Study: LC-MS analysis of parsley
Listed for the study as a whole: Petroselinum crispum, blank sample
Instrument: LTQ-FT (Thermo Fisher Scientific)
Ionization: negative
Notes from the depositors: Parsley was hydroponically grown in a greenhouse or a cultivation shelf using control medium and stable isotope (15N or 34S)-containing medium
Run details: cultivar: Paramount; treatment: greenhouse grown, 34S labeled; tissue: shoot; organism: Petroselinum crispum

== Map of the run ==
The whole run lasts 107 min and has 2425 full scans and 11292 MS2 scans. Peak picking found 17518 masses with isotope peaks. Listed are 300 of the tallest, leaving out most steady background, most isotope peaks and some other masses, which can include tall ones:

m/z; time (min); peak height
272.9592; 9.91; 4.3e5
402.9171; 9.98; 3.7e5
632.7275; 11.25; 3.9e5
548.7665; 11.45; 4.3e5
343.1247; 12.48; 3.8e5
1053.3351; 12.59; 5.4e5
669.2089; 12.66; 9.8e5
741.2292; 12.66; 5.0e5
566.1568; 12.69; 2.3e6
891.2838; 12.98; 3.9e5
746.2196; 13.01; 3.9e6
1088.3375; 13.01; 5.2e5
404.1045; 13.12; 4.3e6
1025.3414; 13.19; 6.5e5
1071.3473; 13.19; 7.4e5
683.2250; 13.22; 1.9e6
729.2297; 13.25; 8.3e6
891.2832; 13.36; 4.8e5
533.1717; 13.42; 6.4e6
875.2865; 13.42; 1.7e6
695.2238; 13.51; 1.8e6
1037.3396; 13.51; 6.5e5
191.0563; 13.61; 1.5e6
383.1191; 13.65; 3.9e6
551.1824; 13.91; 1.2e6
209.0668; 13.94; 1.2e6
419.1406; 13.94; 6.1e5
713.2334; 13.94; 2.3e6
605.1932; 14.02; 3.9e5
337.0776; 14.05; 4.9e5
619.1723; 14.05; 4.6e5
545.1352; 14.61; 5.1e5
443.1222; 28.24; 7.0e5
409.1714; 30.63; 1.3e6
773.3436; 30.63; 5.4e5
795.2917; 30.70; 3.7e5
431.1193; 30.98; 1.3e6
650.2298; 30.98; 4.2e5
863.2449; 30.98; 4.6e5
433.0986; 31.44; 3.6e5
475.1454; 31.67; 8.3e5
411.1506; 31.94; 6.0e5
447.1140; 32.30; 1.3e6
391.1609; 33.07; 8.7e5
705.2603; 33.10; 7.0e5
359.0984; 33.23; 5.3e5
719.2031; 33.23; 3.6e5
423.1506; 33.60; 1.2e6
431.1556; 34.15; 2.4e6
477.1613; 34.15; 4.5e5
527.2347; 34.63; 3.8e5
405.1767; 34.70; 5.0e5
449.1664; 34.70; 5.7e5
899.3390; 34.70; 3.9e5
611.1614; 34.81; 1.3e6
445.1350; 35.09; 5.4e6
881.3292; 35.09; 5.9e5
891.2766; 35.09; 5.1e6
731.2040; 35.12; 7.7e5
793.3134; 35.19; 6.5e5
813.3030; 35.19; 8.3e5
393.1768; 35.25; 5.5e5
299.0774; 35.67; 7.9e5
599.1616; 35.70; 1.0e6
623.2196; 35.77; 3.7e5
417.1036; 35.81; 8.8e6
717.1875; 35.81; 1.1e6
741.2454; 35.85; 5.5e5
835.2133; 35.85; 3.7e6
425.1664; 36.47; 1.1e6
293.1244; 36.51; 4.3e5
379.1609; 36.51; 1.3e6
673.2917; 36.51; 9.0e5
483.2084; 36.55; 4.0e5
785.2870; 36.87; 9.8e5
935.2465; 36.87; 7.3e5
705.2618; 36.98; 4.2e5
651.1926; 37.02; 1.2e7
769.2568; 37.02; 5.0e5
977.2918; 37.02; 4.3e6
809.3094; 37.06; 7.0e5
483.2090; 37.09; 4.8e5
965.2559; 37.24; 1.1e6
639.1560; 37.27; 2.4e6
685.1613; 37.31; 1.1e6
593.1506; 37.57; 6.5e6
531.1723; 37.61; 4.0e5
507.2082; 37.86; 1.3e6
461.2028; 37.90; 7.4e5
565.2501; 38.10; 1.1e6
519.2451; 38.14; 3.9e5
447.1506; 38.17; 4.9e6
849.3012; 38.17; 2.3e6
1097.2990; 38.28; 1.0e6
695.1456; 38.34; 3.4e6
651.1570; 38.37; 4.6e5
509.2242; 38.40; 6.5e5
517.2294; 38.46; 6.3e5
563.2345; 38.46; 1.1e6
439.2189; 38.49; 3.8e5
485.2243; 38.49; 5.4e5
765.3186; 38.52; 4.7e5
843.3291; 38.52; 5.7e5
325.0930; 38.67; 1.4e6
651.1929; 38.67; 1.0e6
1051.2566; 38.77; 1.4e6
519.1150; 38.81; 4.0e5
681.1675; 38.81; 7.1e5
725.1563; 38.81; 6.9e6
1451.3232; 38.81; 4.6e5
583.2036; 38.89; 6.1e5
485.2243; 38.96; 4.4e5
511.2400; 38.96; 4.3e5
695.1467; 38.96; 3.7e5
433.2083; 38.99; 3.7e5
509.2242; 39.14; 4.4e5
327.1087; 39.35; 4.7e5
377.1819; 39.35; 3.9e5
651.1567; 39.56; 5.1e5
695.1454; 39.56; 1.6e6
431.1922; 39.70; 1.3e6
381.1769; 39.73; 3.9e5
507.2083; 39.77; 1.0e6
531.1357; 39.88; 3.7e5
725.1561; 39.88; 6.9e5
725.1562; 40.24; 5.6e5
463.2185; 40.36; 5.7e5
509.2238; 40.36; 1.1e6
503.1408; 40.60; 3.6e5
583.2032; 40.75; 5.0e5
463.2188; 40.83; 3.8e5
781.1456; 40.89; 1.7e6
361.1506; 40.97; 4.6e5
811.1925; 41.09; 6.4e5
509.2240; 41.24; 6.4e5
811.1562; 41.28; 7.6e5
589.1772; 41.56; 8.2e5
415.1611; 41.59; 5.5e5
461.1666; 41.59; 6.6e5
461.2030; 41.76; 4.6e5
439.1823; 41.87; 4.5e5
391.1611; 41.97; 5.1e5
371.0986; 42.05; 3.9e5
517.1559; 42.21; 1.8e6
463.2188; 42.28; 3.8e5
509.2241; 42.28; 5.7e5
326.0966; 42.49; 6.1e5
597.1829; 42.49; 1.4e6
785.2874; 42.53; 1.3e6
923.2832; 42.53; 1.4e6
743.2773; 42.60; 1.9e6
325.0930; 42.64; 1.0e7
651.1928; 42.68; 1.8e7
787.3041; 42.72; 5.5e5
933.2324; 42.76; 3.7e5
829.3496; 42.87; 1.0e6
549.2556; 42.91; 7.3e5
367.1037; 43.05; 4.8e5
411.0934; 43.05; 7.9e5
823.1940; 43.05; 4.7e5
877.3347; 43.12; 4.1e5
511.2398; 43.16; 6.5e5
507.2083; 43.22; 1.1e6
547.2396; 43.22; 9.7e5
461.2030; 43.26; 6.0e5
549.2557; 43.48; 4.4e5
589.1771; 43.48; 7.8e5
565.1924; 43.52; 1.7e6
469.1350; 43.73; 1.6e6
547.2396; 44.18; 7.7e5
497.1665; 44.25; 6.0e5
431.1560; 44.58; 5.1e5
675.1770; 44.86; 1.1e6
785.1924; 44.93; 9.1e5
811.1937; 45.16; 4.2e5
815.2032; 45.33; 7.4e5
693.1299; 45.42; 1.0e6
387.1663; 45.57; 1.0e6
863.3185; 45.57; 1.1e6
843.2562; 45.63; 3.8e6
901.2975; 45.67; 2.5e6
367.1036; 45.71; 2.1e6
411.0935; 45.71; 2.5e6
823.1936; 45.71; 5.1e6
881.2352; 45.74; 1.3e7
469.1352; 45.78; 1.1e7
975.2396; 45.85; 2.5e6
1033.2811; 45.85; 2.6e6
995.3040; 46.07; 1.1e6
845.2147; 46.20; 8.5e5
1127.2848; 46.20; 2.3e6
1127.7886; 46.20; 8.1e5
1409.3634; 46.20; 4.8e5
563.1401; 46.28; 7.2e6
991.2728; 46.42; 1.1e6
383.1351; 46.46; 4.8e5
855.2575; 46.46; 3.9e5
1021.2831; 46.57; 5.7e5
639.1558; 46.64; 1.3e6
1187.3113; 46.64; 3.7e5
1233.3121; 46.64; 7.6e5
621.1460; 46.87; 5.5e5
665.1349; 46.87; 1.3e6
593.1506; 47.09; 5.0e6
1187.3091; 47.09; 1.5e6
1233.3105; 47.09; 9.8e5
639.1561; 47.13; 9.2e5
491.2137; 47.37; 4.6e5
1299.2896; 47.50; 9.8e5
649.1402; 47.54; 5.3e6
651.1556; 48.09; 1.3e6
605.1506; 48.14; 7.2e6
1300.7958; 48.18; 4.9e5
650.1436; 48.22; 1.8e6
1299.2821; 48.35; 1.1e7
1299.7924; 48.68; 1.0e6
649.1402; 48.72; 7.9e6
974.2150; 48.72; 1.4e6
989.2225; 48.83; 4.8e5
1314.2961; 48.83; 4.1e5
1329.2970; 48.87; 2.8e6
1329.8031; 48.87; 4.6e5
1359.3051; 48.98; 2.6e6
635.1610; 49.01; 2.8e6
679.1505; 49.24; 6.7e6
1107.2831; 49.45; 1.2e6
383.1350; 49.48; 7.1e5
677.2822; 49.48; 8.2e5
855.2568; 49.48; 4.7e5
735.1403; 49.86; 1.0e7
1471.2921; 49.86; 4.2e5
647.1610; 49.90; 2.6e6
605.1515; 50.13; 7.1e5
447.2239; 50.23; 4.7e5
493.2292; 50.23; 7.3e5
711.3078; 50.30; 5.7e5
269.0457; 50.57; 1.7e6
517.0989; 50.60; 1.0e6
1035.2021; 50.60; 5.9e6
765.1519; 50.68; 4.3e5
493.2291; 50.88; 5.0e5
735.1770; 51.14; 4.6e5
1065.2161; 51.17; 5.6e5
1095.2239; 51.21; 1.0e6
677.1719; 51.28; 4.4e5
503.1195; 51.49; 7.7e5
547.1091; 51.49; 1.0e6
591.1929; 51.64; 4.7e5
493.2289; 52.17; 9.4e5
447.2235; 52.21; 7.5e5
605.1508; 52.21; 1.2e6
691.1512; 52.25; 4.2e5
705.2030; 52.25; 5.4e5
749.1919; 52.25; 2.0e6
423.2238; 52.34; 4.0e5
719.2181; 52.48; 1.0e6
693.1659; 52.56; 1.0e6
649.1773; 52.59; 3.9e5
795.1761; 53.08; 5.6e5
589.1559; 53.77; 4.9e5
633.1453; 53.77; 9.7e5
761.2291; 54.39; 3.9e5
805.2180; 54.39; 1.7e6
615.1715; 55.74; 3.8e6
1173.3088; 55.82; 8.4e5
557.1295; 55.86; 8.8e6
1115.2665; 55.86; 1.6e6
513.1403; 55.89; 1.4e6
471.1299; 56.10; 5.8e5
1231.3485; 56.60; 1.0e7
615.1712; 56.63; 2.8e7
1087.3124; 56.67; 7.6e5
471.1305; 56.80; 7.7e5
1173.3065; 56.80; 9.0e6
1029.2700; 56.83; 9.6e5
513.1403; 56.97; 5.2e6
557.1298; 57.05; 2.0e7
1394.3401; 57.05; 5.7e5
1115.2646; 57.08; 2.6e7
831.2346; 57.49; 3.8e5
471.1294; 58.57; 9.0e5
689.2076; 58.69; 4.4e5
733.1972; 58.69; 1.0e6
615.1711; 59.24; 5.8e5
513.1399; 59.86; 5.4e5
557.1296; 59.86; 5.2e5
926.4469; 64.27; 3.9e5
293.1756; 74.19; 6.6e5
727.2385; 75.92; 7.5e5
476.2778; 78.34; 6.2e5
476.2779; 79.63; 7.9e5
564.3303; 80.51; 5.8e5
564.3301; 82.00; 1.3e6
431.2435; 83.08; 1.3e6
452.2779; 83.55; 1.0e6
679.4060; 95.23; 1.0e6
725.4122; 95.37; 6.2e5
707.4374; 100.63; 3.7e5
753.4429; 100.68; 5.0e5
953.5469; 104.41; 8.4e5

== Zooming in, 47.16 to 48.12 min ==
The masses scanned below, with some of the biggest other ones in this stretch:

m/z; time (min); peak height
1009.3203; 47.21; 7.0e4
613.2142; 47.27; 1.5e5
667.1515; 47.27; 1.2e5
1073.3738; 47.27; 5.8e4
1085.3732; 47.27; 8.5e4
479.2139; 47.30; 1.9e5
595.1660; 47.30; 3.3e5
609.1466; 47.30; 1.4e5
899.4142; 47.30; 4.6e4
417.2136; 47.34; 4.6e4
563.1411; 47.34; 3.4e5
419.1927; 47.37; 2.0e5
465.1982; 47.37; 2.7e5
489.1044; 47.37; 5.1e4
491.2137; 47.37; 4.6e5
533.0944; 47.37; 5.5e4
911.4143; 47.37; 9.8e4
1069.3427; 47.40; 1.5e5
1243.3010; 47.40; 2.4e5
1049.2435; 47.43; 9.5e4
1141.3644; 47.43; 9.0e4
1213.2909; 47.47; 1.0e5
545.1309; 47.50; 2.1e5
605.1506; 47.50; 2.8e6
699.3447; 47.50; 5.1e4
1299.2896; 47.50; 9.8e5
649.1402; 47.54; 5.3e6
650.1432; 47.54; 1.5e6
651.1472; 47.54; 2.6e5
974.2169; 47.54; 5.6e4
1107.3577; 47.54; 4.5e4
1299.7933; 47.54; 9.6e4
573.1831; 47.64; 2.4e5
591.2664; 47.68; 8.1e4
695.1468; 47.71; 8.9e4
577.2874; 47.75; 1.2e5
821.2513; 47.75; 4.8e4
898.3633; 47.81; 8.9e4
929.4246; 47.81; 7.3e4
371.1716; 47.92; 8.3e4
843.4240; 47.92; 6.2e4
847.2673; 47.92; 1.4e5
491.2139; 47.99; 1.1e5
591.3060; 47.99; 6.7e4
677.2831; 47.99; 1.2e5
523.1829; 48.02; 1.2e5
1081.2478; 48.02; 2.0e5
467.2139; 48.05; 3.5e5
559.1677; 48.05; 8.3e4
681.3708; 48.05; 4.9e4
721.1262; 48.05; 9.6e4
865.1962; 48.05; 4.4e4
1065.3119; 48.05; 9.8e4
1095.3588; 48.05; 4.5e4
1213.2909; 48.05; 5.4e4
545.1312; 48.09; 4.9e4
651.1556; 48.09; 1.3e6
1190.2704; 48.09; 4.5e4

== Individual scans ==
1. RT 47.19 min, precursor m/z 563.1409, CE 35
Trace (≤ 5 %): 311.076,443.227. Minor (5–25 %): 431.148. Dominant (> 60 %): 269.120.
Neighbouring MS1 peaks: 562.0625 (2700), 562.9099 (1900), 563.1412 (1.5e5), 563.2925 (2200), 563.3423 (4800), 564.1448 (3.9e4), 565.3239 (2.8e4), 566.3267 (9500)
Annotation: Composition C26H27O14-; not identified further. This scan alone may not settle the call.

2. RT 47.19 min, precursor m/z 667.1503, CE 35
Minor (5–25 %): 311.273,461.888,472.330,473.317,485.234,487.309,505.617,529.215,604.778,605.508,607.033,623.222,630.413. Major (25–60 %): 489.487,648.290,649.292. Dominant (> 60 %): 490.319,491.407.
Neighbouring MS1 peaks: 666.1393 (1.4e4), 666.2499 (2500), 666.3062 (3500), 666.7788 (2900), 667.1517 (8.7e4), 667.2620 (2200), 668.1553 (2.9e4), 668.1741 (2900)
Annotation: Ion formula probably C29H31O18-. This ion alone may not settle the call. Much of the strong signal is not assigned to this ion.

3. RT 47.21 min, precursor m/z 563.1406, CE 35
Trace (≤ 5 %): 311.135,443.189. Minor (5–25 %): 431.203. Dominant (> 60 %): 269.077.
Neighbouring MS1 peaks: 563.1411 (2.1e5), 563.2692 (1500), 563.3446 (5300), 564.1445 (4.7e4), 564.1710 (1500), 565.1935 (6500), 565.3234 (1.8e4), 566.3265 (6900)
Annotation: Composition C26H27O14-; not identified further. This scan alone may not settle the call. Much of the strong signal is not assigned to this ion.

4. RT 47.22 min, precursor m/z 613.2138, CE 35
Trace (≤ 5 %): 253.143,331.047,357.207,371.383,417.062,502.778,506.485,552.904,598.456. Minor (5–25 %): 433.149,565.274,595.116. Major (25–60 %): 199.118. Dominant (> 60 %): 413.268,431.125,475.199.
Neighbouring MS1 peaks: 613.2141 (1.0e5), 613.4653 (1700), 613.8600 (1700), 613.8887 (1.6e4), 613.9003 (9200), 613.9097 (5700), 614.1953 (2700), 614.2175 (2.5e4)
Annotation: Ion formula probably C28H37O15-.
Peak assignments:
- 475.199 C25H31O9-
- 433.149 C22H25O9-
- 357.207 C22H29O4-

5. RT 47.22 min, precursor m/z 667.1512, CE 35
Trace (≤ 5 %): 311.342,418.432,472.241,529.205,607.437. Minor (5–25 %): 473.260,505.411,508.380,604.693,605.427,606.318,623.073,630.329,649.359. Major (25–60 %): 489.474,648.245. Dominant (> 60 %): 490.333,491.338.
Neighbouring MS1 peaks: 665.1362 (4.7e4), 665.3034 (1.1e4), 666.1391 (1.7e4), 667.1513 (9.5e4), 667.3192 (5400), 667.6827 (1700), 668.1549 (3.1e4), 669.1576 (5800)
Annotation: Ion formula probably C29H31O18-. Much of the strong signal is not assigned to this ion.

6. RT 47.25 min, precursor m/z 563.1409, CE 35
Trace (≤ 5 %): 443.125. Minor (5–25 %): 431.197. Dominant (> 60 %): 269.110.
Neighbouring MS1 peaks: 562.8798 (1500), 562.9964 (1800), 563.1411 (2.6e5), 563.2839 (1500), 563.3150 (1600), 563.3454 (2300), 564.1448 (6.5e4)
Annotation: Composition C26H27O14-; not identified further. This scan alone may not settle the call. Much of the strong signal is not assigned to this ion.

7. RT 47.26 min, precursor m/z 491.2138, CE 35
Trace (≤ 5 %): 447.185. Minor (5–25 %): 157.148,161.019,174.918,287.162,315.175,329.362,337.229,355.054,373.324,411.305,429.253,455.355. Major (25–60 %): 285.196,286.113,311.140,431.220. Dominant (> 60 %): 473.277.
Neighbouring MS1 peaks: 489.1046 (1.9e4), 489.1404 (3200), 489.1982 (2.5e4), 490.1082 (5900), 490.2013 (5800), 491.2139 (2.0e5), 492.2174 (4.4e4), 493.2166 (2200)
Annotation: Ion formula probably C22H35O12-. This scan alone may not settle the call. Much of the strong signal is not assigned to this ion.

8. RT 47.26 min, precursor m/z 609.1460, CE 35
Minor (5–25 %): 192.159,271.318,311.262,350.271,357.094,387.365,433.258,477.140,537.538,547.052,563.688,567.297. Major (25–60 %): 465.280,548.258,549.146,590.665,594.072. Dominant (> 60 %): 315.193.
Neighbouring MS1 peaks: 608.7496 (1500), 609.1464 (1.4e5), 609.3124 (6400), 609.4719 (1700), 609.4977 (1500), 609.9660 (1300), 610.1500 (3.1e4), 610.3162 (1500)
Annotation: Ion formula probably C27H29O16-. Much of the strong signal is not assigned to this ion.

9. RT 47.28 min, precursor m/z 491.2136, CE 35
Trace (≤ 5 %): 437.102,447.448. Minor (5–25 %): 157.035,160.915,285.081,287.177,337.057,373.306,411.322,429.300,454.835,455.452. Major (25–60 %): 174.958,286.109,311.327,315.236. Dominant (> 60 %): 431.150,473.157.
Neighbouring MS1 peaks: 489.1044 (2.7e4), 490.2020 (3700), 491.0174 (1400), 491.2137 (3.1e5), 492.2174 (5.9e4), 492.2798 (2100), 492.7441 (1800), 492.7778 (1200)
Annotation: Ion formula probably C22H35O12-. This scan alone may not settle the call. Much of the strong signal is not assigned to this ion.

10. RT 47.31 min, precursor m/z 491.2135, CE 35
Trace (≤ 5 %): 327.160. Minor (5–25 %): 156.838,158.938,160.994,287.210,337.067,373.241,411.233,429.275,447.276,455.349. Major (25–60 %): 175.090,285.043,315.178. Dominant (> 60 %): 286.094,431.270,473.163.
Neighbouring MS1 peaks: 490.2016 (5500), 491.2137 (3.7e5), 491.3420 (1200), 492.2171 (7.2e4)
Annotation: Ion formula probably C22H35O12-. This scan alone may not settle the call. Much of the strong signal is not assigned to this ion.

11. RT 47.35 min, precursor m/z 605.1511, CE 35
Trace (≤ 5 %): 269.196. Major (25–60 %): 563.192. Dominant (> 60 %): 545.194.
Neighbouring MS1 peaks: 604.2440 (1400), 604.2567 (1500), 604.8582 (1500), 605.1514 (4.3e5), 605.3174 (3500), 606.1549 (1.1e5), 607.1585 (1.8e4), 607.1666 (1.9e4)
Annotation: Composition C28H29O15-; not identified further. This scan alone may not settle the call. Much of the strong signal is not assigned to this ion.

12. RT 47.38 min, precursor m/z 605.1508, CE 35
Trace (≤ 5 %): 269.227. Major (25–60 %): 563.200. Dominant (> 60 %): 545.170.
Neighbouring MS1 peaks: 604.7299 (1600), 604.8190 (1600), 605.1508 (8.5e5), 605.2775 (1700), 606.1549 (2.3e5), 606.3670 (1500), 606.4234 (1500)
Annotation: Composition C28H29O15-; not identified further. This scan alone may not settle the call.

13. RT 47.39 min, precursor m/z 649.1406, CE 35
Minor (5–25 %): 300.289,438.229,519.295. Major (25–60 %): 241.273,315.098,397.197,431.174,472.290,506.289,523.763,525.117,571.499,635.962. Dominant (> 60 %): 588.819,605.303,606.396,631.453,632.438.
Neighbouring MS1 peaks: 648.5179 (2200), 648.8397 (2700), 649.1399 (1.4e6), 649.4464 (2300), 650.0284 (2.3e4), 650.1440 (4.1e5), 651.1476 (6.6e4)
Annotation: Ion formula probably C29H29O17-. This scan alone may not settle the call. Much of the strong signal is not assigned to this ion.

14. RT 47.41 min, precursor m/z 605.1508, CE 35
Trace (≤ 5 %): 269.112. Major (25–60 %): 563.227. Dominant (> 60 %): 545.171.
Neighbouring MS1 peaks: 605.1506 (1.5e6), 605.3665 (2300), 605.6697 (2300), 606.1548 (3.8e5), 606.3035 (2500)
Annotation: Composition C28H29O15-; not identified further. This scan alone may not settle the call.

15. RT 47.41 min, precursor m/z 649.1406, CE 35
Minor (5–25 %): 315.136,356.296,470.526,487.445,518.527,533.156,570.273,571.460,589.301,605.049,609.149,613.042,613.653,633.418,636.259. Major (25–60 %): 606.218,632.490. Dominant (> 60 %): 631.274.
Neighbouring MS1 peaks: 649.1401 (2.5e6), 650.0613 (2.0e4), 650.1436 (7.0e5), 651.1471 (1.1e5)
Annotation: Ion formula probably C29H29O17-. This scan alone may not settle the call. Much of the strong signal is not assigned to this ion.

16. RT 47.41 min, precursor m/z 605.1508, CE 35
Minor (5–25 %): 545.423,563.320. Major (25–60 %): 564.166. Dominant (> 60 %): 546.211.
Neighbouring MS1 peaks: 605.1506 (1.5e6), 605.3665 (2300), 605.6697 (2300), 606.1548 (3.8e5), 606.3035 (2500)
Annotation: Composition C28H29O15-; not identified further. This scan alone may not settle the call. Much of the strong signal is not assigned to this ion.

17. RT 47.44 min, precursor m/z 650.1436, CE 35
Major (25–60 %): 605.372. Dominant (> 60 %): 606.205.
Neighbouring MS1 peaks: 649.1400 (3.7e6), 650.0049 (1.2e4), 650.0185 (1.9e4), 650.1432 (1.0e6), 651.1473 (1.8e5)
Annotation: Ion formula probably C29H29O17-. What was isolated is the M+1 isotope of that ion.

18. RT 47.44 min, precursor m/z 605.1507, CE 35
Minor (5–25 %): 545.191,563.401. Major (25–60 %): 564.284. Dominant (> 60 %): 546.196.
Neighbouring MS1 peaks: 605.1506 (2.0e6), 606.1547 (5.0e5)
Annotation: Composition C28H29O15-; not identified further. This scan alone may not settle the call. Much of the strong signal is not assigned to this ion.

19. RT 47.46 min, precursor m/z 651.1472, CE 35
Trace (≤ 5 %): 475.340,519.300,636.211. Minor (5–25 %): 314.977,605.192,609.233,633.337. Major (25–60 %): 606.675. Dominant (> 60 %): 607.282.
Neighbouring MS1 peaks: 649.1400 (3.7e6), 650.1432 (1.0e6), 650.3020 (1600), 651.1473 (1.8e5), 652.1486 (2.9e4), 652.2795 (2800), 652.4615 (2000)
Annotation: Ion formula probably C29H29O17-. What was isolated is the M+2 isotope of that ion.

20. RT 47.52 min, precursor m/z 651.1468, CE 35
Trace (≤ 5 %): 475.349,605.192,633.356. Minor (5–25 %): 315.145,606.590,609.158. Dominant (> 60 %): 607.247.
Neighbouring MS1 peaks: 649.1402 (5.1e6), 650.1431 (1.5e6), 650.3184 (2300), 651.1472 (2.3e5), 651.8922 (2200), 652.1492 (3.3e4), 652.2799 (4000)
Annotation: Ion formula probably C29H29O17-. What was isolated is the M+2 isotope of that ion.

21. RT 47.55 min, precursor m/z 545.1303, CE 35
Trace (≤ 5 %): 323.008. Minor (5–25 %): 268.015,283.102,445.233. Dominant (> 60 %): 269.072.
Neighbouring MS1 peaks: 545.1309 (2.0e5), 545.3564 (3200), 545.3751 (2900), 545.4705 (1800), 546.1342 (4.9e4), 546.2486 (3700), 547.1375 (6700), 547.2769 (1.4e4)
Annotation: Composition C26H25O13-; not identified further. This ion alone may not settle the call. Much of the strong signal is not assigned to this ion.

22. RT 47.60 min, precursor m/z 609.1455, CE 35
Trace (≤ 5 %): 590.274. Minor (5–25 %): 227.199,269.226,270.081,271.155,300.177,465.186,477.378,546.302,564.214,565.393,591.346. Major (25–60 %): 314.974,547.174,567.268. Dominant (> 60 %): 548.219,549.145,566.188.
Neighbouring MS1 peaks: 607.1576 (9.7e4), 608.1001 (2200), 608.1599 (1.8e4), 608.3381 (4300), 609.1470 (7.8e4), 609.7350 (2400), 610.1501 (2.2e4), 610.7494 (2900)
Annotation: Ion formula probably C27H29O16-. This scan alone may not settle the call. Much of the strong signal is not assigned to this ion.

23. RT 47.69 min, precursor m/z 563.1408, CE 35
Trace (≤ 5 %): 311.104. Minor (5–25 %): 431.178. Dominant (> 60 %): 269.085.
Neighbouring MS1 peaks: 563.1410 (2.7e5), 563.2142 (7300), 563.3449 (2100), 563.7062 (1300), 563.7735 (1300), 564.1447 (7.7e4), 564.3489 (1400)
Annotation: Composition C26H27O14-; not identified further. This scan alone may not settle the call. Much of the strong signal is not assigned to this ion.

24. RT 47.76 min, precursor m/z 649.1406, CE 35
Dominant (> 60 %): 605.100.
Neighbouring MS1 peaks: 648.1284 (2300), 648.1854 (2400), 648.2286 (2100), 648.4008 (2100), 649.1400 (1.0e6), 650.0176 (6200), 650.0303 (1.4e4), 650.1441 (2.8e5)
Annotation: Ion formula probably C29H29O17-. This scan alone may not settle the call. Much of the strong signal is not assigned to this ion.

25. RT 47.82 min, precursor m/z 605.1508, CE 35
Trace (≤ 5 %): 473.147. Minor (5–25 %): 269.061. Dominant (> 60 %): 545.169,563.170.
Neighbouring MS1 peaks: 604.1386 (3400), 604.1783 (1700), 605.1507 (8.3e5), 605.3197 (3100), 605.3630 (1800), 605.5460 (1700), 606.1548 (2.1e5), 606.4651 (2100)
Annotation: Ion formula probably C28H29O15-.

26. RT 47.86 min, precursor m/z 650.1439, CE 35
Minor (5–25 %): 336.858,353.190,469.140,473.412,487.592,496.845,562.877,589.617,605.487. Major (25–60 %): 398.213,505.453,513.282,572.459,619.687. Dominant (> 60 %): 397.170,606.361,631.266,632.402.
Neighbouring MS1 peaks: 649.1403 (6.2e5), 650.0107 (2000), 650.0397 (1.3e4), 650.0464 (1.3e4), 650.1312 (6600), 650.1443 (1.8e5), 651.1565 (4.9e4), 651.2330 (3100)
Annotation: Ion formula probably C29H29O17-. What was isolated is the M+1 isotope of that ion.

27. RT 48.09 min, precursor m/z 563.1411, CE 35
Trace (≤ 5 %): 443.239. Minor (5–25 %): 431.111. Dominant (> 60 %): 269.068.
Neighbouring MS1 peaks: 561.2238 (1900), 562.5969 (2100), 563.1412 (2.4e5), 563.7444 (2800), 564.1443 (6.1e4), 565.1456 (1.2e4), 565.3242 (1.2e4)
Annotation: Ion C26H27O14-, likely [M-H]- of C26H28O14; structure open. This scan alone may not settle the call.
Structure candidates for C26H28O14 [M-H]-, most likely first:
- Apiin, O=c1cc(-c2ccc(O)cc2)oc2cc(OC3OC(CO)C(O)C(O)C3OC3OCC(O)(CO)C3O)cc(O)c12, p=0.25
- O=c1cc(-c2ccc(O)cc2)oc2cc(OC3OC(CO)C(OC4OCC(O)(CO)C4O)C(O)C3O)cc(O)c12, p=0.03
- O=c1cc(-c2ccc(OC3OC(CO)C(OC4OC(CO)C(O)C4O)C(O)C3O)cc2)oc2cc(O)cc(O)c12, p=0.03
- something else, p=0.69
Peak assignments:
- 269.068 C12H13O7-

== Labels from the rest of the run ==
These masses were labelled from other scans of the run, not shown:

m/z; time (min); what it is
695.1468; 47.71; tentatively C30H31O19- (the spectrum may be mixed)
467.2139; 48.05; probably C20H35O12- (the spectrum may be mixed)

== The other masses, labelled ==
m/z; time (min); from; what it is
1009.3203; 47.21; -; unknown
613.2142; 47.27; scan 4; tentatively C28H37O15-
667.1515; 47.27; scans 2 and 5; tentatively C29H31O18- (the spectrum may be mixed)
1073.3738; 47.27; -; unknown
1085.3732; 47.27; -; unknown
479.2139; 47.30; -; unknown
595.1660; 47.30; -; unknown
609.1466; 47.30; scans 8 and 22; tentatively C27H29O16- (the spectrum may be mixed)
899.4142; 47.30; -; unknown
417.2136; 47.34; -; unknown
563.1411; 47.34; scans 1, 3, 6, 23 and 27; probably C26H28O14 [M-H]-
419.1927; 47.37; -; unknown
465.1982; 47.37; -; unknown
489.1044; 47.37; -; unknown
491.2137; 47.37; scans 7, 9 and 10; tentatively C22H35O12- (the spectrum may be mixed)
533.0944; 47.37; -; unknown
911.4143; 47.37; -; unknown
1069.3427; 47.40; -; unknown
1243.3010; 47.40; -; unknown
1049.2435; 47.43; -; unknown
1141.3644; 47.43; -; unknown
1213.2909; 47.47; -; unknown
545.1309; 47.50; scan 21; probably C26H25O13- (the spectrum may be mixed)
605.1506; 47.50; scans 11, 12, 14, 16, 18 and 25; probably C28H29O15- (the spectrum may be mixed)
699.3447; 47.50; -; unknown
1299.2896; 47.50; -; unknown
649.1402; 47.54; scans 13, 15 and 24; tentatively C29H29O17- (the spectrum may be mixed)
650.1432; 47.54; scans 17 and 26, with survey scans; probably an isotope peak of 649.1402
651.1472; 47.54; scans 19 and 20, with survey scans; probably an isotope peak of 649.1402
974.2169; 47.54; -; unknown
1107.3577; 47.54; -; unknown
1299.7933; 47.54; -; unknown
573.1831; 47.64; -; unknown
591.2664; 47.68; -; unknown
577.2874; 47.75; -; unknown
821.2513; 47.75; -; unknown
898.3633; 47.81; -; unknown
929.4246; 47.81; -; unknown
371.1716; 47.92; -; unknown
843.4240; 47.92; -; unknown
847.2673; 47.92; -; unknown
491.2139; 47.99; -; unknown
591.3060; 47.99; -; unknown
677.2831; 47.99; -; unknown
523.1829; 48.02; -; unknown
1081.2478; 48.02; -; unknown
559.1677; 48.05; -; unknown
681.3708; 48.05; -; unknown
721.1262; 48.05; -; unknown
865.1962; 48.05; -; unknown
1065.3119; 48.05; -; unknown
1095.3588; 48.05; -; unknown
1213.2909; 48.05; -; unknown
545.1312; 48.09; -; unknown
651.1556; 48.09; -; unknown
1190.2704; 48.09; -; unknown